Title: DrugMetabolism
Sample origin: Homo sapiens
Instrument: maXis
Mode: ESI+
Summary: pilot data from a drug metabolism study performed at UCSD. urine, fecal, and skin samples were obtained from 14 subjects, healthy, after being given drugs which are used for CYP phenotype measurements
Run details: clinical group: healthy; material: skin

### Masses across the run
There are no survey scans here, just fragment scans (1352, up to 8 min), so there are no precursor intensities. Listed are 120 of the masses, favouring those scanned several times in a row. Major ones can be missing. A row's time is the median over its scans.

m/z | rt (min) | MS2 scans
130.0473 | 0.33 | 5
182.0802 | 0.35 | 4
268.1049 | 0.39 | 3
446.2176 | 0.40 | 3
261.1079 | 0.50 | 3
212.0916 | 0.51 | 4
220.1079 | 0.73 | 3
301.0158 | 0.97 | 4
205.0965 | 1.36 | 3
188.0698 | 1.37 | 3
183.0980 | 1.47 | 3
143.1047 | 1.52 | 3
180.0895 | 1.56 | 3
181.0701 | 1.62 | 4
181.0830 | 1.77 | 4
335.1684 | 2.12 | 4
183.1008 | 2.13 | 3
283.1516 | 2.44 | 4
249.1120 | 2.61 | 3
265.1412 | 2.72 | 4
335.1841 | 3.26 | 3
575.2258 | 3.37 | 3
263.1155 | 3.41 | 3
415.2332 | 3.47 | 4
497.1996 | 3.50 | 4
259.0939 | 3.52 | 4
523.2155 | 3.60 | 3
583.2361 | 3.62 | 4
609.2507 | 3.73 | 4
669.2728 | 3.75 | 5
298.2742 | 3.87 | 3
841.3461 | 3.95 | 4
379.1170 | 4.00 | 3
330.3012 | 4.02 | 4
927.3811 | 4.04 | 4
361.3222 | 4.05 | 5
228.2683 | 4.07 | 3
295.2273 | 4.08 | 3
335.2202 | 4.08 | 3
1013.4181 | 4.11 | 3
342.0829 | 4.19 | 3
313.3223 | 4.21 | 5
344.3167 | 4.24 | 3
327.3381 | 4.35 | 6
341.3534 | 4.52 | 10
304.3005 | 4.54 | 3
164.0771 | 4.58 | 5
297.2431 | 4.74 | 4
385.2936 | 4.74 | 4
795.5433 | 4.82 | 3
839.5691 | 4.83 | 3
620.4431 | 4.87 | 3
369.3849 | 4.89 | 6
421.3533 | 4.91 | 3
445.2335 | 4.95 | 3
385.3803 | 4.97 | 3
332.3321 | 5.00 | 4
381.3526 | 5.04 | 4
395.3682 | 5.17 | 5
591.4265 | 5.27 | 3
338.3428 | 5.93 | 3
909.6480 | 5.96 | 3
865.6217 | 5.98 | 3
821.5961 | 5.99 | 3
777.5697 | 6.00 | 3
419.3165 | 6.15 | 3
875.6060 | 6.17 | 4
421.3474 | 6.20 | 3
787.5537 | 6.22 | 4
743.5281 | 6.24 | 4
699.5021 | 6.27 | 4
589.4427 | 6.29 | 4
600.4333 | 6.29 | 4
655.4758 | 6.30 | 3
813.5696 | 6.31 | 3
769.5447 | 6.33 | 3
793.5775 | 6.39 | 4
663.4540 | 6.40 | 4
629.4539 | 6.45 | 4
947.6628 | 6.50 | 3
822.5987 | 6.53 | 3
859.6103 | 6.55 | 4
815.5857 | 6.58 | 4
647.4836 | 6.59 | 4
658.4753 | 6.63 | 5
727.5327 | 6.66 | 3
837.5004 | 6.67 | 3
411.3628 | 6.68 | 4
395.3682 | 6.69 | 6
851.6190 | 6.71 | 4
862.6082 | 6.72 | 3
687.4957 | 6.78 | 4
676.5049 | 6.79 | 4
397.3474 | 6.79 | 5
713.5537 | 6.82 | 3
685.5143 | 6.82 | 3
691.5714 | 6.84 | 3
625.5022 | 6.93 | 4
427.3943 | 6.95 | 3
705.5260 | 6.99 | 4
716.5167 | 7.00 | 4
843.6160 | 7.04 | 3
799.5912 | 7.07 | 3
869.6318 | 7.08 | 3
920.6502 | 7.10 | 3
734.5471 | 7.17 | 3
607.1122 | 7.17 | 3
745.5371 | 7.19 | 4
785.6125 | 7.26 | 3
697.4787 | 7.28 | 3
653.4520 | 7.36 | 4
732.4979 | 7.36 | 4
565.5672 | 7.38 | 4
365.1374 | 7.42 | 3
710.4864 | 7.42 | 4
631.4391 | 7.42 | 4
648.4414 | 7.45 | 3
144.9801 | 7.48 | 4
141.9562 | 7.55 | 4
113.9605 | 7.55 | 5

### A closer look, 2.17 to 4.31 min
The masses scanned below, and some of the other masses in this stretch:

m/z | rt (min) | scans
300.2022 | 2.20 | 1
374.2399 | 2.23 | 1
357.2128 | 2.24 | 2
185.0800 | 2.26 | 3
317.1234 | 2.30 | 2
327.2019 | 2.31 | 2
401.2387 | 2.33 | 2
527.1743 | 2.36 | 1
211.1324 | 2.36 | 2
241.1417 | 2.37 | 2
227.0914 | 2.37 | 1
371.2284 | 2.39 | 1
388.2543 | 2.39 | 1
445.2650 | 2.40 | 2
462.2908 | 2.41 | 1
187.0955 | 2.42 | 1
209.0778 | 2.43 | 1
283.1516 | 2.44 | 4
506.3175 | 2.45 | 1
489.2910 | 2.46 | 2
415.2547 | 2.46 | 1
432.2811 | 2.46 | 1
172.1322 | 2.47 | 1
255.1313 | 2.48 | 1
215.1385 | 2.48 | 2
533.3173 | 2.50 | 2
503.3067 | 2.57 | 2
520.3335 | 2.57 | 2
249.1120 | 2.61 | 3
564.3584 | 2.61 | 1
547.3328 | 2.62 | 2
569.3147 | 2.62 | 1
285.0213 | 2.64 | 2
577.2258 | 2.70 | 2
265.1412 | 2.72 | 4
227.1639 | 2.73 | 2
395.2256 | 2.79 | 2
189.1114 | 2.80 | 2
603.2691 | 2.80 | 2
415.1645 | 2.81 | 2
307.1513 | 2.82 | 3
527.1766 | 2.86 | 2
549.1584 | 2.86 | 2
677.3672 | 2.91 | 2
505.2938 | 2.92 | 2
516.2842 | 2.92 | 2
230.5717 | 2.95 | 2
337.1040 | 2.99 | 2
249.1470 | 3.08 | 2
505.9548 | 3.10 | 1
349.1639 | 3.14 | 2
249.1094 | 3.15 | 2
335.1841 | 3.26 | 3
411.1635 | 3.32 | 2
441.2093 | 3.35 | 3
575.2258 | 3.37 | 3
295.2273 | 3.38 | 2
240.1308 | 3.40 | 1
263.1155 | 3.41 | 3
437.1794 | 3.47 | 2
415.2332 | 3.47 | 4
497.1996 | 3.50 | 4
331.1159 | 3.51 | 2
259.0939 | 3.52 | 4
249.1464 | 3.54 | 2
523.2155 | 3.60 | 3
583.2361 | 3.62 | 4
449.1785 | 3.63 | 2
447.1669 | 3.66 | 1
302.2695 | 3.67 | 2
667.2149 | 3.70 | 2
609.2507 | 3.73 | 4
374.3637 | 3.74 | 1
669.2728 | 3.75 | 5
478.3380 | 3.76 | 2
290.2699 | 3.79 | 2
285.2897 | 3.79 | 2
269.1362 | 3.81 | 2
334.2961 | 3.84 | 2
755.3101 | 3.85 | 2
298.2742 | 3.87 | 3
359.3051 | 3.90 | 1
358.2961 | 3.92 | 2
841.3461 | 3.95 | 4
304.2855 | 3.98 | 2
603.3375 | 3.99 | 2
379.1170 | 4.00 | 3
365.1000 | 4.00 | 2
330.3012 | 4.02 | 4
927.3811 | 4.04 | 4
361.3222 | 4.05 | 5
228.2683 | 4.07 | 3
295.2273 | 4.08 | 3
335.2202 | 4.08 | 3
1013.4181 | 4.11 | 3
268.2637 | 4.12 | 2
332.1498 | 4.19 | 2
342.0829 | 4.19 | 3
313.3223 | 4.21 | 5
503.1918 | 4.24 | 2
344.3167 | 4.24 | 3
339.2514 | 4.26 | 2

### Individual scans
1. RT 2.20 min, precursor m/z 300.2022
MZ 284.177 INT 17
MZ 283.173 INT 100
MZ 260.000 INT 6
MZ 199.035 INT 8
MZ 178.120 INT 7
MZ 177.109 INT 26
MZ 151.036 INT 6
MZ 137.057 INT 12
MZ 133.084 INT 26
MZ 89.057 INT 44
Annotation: Composition C12H30NO7+; not identified further. This ion alone may not settle the call.
Annotated peaks: 133.084 C6H13O3+; 283.173 C12H27O7+ loss of NH3

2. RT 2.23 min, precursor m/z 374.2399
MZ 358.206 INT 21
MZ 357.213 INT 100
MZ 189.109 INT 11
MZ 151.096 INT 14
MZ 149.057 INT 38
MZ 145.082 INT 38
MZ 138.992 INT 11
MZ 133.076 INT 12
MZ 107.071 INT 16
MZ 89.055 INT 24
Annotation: Composition C15H36NO9+; not identified further. A better scan would help confirm this.
Annotated peaks: 107.071 C4H11O3+; 151.096 C6H15O4+; 189.109 C9H17O4+; 357.213 C15H33O9+ loss of NH3; 358.206 C14H32NO9+ loss of CH4

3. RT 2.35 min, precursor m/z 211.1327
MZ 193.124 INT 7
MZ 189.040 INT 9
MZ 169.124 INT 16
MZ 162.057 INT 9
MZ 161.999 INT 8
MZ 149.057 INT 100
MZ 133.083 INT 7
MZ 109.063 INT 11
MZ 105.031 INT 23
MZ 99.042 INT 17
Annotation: Best ion formula, uncertain: C12H19O3+. Much of the strong signal is not assigned to this ion.

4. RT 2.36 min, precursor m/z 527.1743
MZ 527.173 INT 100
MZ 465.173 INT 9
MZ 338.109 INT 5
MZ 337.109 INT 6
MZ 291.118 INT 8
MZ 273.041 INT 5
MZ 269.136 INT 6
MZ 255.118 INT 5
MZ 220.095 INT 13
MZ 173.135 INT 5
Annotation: Best ion formula, uncertain: C24H31O13+. A better scan would help confirm this.

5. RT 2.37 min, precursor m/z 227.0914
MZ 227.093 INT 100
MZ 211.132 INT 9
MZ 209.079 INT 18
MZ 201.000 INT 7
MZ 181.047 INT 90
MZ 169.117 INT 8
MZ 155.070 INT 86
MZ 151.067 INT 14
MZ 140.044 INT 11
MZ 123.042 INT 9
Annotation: Ion C11H15O5+, likely [M+H]+ of C11H14O5; structure open.
Annotated peaks: 155.070 C8H11O3+ loss of C3H4O2; 181.047 C9H9O4+ loss of C2H6O; 209.079 C11H13O4+ loss of H2O; 227.093 C11H15O5+ (precursor)
Possible structures for C11H14O5 [M+H]+ (probability): 33% COc1cc(C(=O)CCO)cc(OC)c1O; 67% something else

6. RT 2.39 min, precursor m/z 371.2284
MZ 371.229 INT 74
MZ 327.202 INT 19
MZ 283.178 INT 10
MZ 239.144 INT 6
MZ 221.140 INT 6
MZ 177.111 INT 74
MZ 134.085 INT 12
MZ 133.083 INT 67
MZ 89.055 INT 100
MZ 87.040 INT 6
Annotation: Composition C16H35O9+; not identified further. A better scan would help confirm this. Much of the strong signal is not assigned to this ion.

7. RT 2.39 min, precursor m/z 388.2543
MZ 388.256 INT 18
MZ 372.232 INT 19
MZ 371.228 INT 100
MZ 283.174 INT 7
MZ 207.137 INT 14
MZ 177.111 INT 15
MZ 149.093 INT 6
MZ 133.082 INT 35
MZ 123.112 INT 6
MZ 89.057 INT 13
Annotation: Best ion formula, uncertain: C16H38NO9+. This ion alone may not settle the call.
Annotated peaks: 177.111 C8H17O4+; 207.137 C13H19O2+; 283.174 C12H27O7+; 371.228 C16H35O9+ loss of NH3; 388.256 C16H38NO9+ (precursor)

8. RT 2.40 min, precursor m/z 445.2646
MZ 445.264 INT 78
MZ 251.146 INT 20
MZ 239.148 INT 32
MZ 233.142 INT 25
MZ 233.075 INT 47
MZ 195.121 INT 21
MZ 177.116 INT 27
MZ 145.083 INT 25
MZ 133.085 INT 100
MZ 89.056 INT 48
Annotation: Best ion formula, uncertain: C19H41O11+.
Annotated peaks: 133.085 C6H13O3+; 195.121 C8H19O5+; 239.148 C10H23O6+; 251.146 C11H23O6+; 445.264 C19H41O11+ (precursor)
Possible structures for C19H40O11 [M+H]+ (probability): 38% OCCOCCOCCOCCOCCOCCOCCOCCOCCOCO; 7% OCCOCCOCCOCC(COCCOCCOCCO)OCCOCCO; 55% something else

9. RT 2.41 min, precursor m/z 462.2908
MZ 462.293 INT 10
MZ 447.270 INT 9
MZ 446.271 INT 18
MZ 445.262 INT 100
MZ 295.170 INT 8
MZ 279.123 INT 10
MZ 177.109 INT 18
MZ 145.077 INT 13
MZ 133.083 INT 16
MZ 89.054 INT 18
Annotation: Ion C19H44NO11+, likely [M+NH4]+ of C19H40O11; structure open. A better scan would help confirm this.
Annotated peaks: 177.109 C8H17O4+; 445.262 C19H41O11+ loss of NH3; 462.293 C19H44NO11+ (precursor)

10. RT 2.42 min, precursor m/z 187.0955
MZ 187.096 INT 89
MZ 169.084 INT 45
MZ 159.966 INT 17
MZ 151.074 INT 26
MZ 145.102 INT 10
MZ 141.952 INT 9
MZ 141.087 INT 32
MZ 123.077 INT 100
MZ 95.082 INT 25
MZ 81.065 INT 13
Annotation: Composition C9H15O4+; not identified further. A better scan would help confirm this.

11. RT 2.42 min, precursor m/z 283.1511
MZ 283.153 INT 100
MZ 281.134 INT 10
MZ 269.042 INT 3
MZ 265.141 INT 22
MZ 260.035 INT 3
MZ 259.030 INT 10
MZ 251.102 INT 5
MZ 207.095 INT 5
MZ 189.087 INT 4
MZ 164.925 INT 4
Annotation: Best ion formula, uncertain: C15H23O5+. A better scan would help confirm this.

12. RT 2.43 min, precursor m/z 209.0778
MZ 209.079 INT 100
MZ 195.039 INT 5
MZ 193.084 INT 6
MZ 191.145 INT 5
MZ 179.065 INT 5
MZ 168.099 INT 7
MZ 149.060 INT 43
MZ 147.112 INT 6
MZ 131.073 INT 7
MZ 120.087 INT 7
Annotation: Best ion formula, uncertain: C9H14NaO4+. A better scan would help confirm this.

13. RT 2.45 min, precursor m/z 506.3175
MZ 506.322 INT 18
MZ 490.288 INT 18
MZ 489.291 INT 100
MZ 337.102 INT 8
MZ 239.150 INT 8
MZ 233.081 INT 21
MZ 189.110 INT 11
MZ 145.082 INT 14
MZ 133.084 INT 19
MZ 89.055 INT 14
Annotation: Ion C21H48NO12+, likely [M+NH4]+ of C21H44O12; structure open. Likely class: Glycerolipids.
Annotated peaks: 133.084 C6H13O3+; 189.110 C9H17O4+; 233.081 C13H13O4+; 239.150 C10H23O6+; 489.291 C21H45O12+ loss of NH3; 490.288 C20H44NO12+ loss of CH4
Possible structures for C21H44O12 [M+NH4]+ (probability): 8% OCCOCCOCCOCCOCCOCC(O)COCCOCCOCCOCCO (in silico); 5% OCCOCCOCCOCCOCCOCCOCC(O)COCCOCCOCCO (in silico); 87% something else

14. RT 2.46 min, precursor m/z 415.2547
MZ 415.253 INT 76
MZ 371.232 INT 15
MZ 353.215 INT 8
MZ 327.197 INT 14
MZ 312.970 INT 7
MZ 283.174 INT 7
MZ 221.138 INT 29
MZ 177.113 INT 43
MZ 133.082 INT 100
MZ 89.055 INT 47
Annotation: Composition C18H39O10+; not identified further. A better scan would help confirm this.

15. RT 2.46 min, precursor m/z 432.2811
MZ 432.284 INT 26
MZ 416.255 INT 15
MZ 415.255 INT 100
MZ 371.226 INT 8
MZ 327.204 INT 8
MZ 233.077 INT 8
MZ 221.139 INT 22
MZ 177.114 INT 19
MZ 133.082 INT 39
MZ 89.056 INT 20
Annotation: Likely Nonaethylene glycol, OCCOCCOCCOCCOCCOCCOCCOCCOCCO (C18H38O10, [M+NH4]+). Likely class: Organooxygen compounds.
Annotated peaks: 221.139 C10H21O5+ from *CCOCCOCCOCCOCCO; 371.226 C16H35O9+ from *OCCOCCOCCOCCOCCOCCOCCOCCO; 415.255 C18H39O10+ loss of NH3
Possible structures for C18H38O10 [M+NH4]+ (probability): 83% Nonaethylene glycol, OCCOCCOCCOCCOCCOCCOCCOCCOCCO; 17% something else

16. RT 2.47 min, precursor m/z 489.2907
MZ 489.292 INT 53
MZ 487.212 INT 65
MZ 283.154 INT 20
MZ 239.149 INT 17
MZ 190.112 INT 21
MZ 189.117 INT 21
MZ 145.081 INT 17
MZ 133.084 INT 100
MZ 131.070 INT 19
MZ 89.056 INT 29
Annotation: Comes out with scan 13, and the two masses fit one molecule, C21H44O12, as [M+NH4]+ there and [M+H]+ here. The ion is then C21H45O12+.

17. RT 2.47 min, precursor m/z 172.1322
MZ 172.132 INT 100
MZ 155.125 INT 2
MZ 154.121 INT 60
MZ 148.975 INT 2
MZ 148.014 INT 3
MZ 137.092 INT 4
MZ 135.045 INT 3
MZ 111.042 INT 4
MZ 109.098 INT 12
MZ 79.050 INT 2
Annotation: Likely gabapentin, NCC1(CC(=O)O)CCCCC1 (C9H17NO2, [M+H]+). A better scan would help confirm this.
Annotated peaks: 154.121 C9H16NO+ loss of H2O; 172.132 C9H18NO2+ (precursor)
Possible structures for C9H17NO2 [M+H]+ (probability): 82% gabapentin, NCC1(CC(=O)O)CCCCC1; 18% something else

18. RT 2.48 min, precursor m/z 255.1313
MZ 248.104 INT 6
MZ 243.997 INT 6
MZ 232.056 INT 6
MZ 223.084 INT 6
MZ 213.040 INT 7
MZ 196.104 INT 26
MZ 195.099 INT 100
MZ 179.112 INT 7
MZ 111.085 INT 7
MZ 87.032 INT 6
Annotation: Best ion formula, uncertain: C12H19N2O4+. Possibly formed in the source.
Annotated peaks: 195.099 C11H15O3+ loss of CH4N2O

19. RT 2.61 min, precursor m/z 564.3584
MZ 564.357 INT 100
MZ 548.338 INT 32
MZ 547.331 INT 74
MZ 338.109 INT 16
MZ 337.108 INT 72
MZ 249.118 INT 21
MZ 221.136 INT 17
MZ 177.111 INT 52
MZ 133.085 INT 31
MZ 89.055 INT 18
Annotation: Composition C24H54NO13+; not identified further.
Annotated peaks: 133.085 C6H13O3+; 177.111 C8H17O4+; 221.136 C10H21O5+; 547.331 C24H51O13+ loss of NH3; 564.357 C24H54NO13+ (precursor)

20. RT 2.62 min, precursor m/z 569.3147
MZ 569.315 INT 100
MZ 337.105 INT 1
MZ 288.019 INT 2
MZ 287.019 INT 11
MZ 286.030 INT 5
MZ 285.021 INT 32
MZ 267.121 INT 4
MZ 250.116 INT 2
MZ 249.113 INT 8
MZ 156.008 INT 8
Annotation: Likely dodecaethylene glycol, OCCOCCOCCOCCOCCOCCOCCOCCOCCOCCOCCOCCO (C24H50O13, [M+Na]+). This ion alone may not settle the call.
Annotated peaks: 249.113 C14H17O4+; 569.315 C24H50NaO13+ (precursor)

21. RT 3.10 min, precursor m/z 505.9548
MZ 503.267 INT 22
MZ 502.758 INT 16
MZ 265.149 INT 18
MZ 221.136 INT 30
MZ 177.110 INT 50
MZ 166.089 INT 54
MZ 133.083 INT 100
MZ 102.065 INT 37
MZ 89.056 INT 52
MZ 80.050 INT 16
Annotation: Low-mass fragments fit 80.050 C5H6N+.

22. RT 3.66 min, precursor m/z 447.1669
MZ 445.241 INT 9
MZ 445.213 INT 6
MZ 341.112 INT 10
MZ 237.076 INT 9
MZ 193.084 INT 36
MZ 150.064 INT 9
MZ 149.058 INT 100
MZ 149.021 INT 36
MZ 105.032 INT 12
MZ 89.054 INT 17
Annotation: Ion C23H27O9+, likely [M+H]+ of C23H26O9; structure open.
Annotated peaks: 105.032 C7H5O+; 149.021 C8H5O3+; 149.058 C9H9O2+; 193.084 C11H13O3+; 237.076 C12H13O5+
Possible structures for C23H26O9 [M+H]+ (probability): 22% O=C(OCCOCCOC(=O)c1ccccc1C(=O)OCCOCCO)c1ccccc1 (in silico); 78% something else

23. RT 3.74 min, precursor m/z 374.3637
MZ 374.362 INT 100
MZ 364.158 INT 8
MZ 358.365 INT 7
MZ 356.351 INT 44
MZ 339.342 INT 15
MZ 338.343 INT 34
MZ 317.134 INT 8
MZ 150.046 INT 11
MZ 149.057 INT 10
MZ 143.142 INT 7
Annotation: Best ion formula, uncertain: C22H48NO3+.

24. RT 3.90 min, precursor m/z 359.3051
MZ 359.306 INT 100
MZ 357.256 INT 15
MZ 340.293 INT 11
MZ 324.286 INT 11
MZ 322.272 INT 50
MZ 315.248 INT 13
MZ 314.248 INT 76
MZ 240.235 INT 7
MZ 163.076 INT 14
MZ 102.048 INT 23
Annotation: Mass differences fit C2H7N to 314.248.

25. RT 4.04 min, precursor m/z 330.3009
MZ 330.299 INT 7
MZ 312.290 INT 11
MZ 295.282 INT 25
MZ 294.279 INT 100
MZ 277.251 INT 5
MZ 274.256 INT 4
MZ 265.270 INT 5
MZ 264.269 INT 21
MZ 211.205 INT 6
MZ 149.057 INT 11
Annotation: Ion C19H40NO3+, likely [M+H]+ of C19H39NO3; structure open.
Annotated peaks: 211.205 C14H27O+; 264.269 C18H34N+; 277.251 C19H33O+ loss of 2 H2O + NH3; 294.279 C19H36NO+ loss of 2 H2O; 312.290 C19H38NO2+ loss of H2O; 330.299 C19H40NO3+ (precursor)

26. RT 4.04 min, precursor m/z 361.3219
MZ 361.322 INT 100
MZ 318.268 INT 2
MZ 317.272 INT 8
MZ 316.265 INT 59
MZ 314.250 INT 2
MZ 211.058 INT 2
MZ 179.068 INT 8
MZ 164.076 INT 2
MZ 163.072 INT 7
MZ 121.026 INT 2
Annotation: Composition C23H41N2O+; not identified further.
Annotated peaks: 316.265 C21H34NO+ loss of C2H7N; 361.322 C23H41N2O+ (precursor)

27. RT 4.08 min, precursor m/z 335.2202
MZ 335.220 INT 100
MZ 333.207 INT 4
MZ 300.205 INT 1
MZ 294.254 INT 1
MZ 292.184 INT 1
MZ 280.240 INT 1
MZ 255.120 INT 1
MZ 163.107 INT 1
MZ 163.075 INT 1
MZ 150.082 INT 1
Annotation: Best ion formula, uncertain: C18H32NaO4+. A better scan would help confirm this.

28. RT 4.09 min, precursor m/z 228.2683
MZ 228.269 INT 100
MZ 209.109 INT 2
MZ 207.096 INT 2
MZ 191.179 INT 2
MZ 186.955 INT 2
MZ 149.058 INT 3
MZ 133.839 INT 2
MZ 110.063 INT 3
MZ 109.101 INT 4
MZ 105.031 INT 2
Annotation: Best ion formula, uncertain: C15H34N+.

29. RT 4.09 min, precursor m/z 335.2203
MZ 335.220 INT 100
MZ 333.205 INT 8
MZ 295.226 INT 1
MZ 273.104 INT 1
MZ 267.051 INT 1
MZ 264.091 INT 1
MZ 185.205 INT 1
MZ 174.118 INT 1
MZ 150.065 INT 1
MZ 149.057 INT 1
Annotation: Best ion formula, uncertain: C18H32NaO4+. A better scan would help confirm this.

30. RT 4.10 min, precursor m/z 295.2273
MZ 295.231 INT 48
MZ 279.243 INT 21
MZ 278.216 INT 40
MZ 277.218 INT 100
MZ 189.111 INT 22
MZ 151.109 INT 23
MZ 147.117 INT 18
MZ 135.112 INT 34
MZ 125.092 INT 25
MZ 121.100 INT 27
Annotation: Composition C18H31O3+; not identified further.

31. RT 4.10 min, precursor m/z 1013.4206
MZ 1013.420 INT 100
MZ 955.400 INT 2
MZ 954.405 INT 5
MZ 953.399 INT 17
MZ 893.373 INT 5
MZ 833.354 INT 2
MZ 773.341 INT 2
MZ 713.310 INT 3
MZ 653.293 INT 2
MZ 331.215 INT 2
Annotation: Best ion formula, uncertain: C46H70NaO23+. A better scan would help confirm this.
Annotated peaks: 833.354 C40H58NaO17+; 955.400 C44H68NaO21+ loss of C2H2O2; 1013.420 C46H70NaO23+ (precursor)

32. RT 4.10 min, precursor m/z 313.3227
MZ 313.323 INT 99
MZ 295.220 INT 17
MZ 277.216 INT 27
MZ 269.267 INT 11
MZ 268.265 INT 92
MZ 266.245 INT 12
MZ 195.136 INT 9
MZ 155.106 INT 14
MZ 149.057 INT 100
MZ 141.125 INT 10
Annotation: Best ion formula, uncertain: C19H41N2O+. A better scan would help confirm this.

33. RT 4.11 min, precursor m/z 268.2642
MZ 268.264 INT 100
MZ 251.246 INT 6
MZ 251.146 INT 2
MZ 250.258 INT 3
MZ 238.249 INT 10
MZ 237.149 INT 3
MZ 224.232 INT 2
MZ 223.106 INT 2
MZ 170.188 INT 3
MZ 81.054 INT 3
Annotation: Low-mass fragments fit 170.188 C11H24N+.

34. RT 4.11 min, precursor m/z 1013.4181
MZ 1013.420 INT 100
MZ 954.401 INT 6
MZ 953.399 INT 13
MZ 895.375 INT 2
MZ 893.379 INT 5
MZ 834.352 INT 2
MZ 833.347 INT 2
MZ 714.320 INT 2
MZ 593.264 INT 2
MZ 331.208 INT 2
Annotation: Best ion formula, uncertain: C46H70NaO23+. A better scan would help confirm this.
Annotated peaks: 833.347 C40H58NaO17+; 1013.420 C46H70NaO23+ (precursor)

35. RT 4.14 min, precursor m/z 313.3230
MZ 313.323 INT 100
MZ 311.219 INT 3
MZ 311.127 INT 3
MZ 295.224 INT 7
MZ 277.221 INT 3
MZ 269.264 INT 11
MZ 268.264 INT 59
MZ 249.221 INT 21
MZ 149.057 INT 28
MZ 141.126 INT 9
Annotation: Tentatively N-[3-(dimethylamino)propyl]tetradecanamide, CCCCCCCCCCCCCC(=O)NCCCN(C)C or a related isomer (C19H40N2O, [M+H]+). A better scan would help confirm this.
Annotated peaks: 141.126 C9H17O+; 268.264 C17H34NO+ loss of C2H7N; 313.323 C19H41N2O+ (precursor)

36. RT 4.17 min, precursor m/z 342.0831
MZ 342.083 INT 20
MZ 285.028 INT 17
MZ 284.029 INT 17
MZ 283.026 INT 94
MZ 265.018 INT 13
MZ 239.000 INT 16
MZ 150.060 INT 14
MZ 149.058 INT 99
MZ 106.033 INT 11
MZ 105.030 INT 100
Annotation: Candidate ion formulas, none certain: C18H14ClFN3O+ 0.34.

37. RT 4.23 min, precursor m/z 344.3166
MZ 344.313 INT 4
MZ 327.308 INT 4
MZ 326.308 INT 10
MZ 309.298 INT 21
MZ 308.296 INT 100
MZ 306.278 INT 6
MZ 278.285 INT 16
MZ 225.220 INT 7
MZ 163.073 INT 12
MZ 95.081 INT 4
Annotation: Ion C20H42NO3+, likely [M+H]+ of C20H41NO3; structure open.
Annotated peaks: 225.220 C15H29O+; 278.285 C19H36N+; 308.296 C20H38NO+ loss of 2 H2O; 344.313 C20H42NO3+ (precursor)

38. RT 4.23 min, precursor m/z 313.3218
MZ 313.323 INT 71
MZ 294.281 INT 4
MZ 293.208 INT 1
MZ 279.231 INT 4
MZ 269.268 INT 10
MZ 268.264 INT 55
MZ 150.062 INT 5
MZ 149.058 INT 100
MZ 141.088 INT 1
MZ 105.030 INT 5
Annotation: Best ion formula, uncertain: C19H41N2O+.

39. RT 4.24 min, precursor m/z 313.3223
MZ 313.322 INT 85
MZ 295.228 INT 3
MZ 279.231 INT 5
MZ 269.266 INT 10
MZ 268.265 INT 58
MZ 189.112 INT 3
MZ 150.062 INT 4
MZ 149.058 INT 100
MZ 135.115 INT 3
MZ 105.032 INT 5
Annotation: Best ion formula, uncertain: C19H41N2O+.

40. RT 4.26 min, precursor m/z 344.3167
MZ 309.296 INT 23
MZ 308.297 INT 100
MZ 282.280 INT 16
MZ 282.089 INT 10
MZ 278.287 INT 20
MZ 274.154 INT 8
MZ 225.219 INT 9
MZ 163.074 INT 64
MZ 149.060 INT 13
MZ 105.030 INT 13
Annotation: Best ion formula, uncertain: C20H42NO3+.

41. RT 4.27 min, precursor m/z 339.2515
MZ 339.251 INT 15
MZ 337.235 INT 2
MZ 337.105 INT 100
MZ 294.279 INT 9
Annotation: Best ion formula, uncertain: C18H36NaO4+. A better scan would help confirm this. Much of the strong signal is not assigned to this ion.

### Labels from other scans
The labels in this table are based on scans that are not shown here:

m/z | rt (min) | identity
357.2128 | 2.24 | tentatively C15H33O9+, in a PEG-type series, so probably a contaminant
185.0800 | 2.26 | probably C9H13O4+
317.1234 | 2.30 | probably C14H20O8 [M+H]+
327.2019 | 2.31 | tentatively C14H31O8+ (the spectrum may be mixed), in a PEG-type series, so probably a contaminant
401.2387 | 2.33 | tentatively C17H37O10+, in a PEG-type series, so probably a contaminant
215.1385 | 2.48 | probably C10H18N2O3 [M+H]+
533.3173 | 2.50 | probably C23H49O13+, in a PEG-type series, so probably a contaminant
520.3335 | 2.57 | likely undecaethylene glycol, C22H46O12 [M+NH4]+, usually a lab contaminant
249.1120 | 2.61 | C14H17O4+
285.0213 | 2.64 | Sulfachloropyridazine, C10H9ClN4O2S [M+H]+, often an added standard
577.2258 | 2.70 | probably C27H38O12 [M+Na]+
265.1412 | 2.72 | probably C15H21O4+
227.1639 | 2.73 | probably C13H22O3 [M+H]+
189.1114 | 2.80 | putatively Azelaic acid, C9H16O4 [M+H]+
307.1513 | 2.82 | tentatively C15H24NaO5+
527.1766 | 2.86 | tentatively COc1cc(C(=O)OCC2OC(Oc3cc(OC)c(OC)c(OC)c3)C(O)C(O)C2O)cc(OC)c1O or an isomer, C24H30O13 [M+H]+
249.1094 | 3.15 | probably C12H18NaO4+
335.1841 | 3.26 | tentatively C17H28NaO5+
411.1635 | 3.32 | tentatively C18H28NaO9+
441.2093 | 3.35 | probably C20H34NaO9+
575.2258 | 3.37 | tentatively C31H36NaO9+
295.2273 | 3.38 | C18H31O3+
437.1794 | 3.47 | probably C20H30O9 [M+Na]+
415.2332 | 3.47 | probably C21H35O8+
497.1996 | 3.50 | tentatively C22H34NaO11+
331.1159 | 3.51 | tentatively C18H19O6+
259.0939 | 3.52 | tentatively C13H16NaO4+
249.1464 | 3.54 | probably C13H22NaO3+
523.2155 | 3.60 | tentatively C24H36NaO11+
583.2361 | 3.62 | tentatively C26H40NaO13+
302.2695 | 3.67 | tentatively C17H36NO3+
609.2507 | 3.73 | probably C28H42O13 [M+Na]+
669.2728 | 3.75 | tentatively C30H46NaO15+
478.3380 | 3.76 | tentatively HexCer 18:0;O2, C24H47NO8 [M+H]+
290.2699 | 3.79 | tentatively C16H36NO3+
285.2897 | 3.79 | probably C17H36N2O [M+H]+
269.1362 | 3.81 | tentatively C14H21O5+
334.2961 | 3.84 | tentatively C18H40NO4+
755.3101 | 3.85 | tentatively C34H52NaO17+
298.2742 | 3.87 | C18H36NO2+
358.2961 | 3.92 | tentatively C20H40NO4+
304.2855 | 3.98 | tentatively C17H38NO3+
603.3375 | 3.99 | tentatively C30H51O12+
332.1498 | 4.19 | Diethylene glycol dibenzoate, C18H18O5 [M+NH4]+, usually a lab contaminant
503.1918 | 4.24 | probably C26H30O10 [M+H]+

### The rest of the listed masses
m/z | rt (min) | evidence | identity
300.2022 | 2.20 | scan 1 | probably C12H30NO7+
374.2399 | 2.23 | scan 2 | probably C15H36NO9+, in a PEG-type series, so probably a contaminant
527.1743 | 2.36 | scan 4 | tentatively C24H31O13+
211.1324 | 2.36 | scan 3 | tentatively C12H19O3+ (the spectrum may be mixed)
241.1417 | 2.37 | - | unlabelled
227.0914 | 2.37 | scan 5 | probably C11H14O5 [M+H]+
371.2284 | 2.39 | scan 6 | probably C16H35O9+ (the spectrum may be mixed), in a PEG-type series, so probably a contaminant
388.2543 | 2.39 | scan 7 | tentatively C16H38NO9+
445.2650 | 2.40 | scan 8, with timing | probably [M+H]+ of the molecule that gives 462.2908 (C19H40O11), in a PEG-type series, so probably a contaminant
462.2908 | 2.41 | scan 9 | probably C19H40O11 [M+NH4]+, in a PEG-type series, so probably a contaminant
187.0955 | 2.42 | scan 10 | probably C9H15O4+
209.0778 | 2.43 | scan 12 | tentatively C9H14NaO4+
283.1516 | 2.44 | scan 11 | tentatively C15H23O5+
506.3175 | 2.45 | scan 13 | probably C21H44O12 [M+NH4]+, in a PEG-type series, so probably a contaminant
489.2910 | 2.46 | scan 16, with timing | probably [M+H]+ of the molecule that gives 506.3175 (C21H44O12), in a PEG-type series, so probably a contaminant
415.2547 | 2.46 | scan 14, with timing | probably [M+H]+ of the molecule that gives 432.2811 (likely Nonaethylene glycol), usually a lab contaminant
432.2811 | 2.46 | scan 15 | likely Nonaethylene glycol, C18H38O10 [M+NH4]+, usually a lab contaminant
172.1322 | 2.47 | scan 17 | likely gabapentin, C9H17NO2 [M+H]+
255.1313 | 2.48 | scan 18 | tentatively C12H19N2O4+
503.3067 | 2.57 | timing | probably [M+H]+ of the molecule that gives 520.3335 (likely undecaethylene glycol), usually a lab contaminant
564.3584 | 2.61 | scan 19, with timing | probably [M+NH4]+ of the molecule that gives 569.3147 (likely dodecaethylene glycol), usually a lab contaminant
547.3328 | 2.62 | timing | probably [M+H]+ of the molecule that gives 569.3147 (likely dodecaethylene glycol), usually a lab contaminant
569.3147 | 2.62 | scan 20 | likely dodecaethylene glycol, C24H50O13 [M+Na]+, usually a lab contaminant
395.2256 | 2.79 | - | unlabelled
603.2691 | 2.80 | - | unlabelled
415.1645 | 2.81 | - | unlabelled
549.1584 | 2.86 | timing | probably [M+Na]+ of the molecule that gives 527.1766 (C24H30O13)
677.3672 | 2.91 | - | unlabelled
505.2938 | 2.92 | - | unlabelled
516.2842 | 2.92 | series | probably a PEG-type polymer or detergent, in a series with steps of C2H4O
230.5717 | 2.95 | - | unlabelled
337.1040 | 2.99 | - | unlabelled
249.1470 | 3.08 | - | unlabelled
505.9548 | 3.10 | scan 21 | unlabelled
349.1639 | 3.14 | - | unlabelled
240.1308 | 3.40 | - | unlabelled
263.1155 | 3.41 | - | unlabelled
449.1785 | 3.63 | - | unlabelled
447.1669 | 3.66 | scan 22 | probably C23H26O9 [M+H]+
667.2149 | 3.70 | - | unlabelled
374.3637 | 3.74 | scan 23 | tentatively C22H48NO3+
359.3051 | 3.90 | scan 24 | unlabelled
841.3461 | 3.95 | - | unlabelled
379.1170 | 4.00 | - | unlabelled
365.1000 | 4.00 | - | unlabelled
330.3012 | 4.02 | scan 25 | probably C19H39NO3 [M+H]+
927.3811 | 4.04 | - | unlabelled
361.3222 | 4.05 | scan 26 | C23H41N2O+
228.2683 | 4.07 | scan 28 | tentatively C15H34N+
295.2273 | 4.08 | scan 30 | probably C18H31O3+
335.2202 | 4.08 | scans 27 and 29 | tentatively C18H32NaO4+
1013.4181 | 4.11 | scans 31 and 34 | tentatively C46H70NaO23+
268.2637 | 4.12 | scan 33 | unlabelled
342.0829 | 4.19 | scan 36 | unlabelled
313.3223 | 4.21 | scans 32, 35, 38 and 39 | tentatively N-[3-(dimethylamino)propyl]tetradecanamide or an isomer, C19H40N2O [M+H]+, usually a lab contaminant
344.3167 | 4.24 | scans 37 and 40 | probably C20H41NO3 [M+H]+
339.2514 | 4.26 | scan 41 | tentatively C18H36NaO4+ (the spectrum may be mixed)

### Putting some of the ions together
- At 2.41 min, 2 masses probably come from one molecule, C19H40O11, in a PEG-type series, so probably a contaminant: 462.2908 [M+NH4]+ and 445.2650 [M+H]+.
- At 2.45 min, 2 masses probably come from one molecule, C21H44O12, in a PEG-type series, so probably a contaminant: 506.3175 [M+NH4]+ and 489.2910 [M+H]+.
- At 2.46 min, 2 masses probably come from one molecule, likely Nonaethylene glycol (C18H38O10), usually a lab contaminant: 432.2811 [M+NH4]+ and 415.2547 [M+H]+.
- At 2.57 min, 2 masses probably come from one molecule, likely undecaethylene glycol (C22H46O12), usually a lab contaminant: 520.3335 [M+NH4]+ and 503.3067 [M+H]+.
- At 2.62 min, 3 masses probably come from one molecule, likely dodecaethylene glycol (C24H50O13), usually a lab contaminant: 569.3147 [M+Na]+, 547.3328 [M+H]+ and 564.3584 [M+NH4]+.
- At 2.86 min, 2 masses probably come from one molecule, tentatively COc1cc(C(=O)OCC2OC(Oc3cc(OC)c(OC)c(OC)c3)C(O)C(O)C2O)cc(OC)c1O or an isomer (C24H30O13): 527.1766 [M+H]+ and 549.1584 [M+Na]+.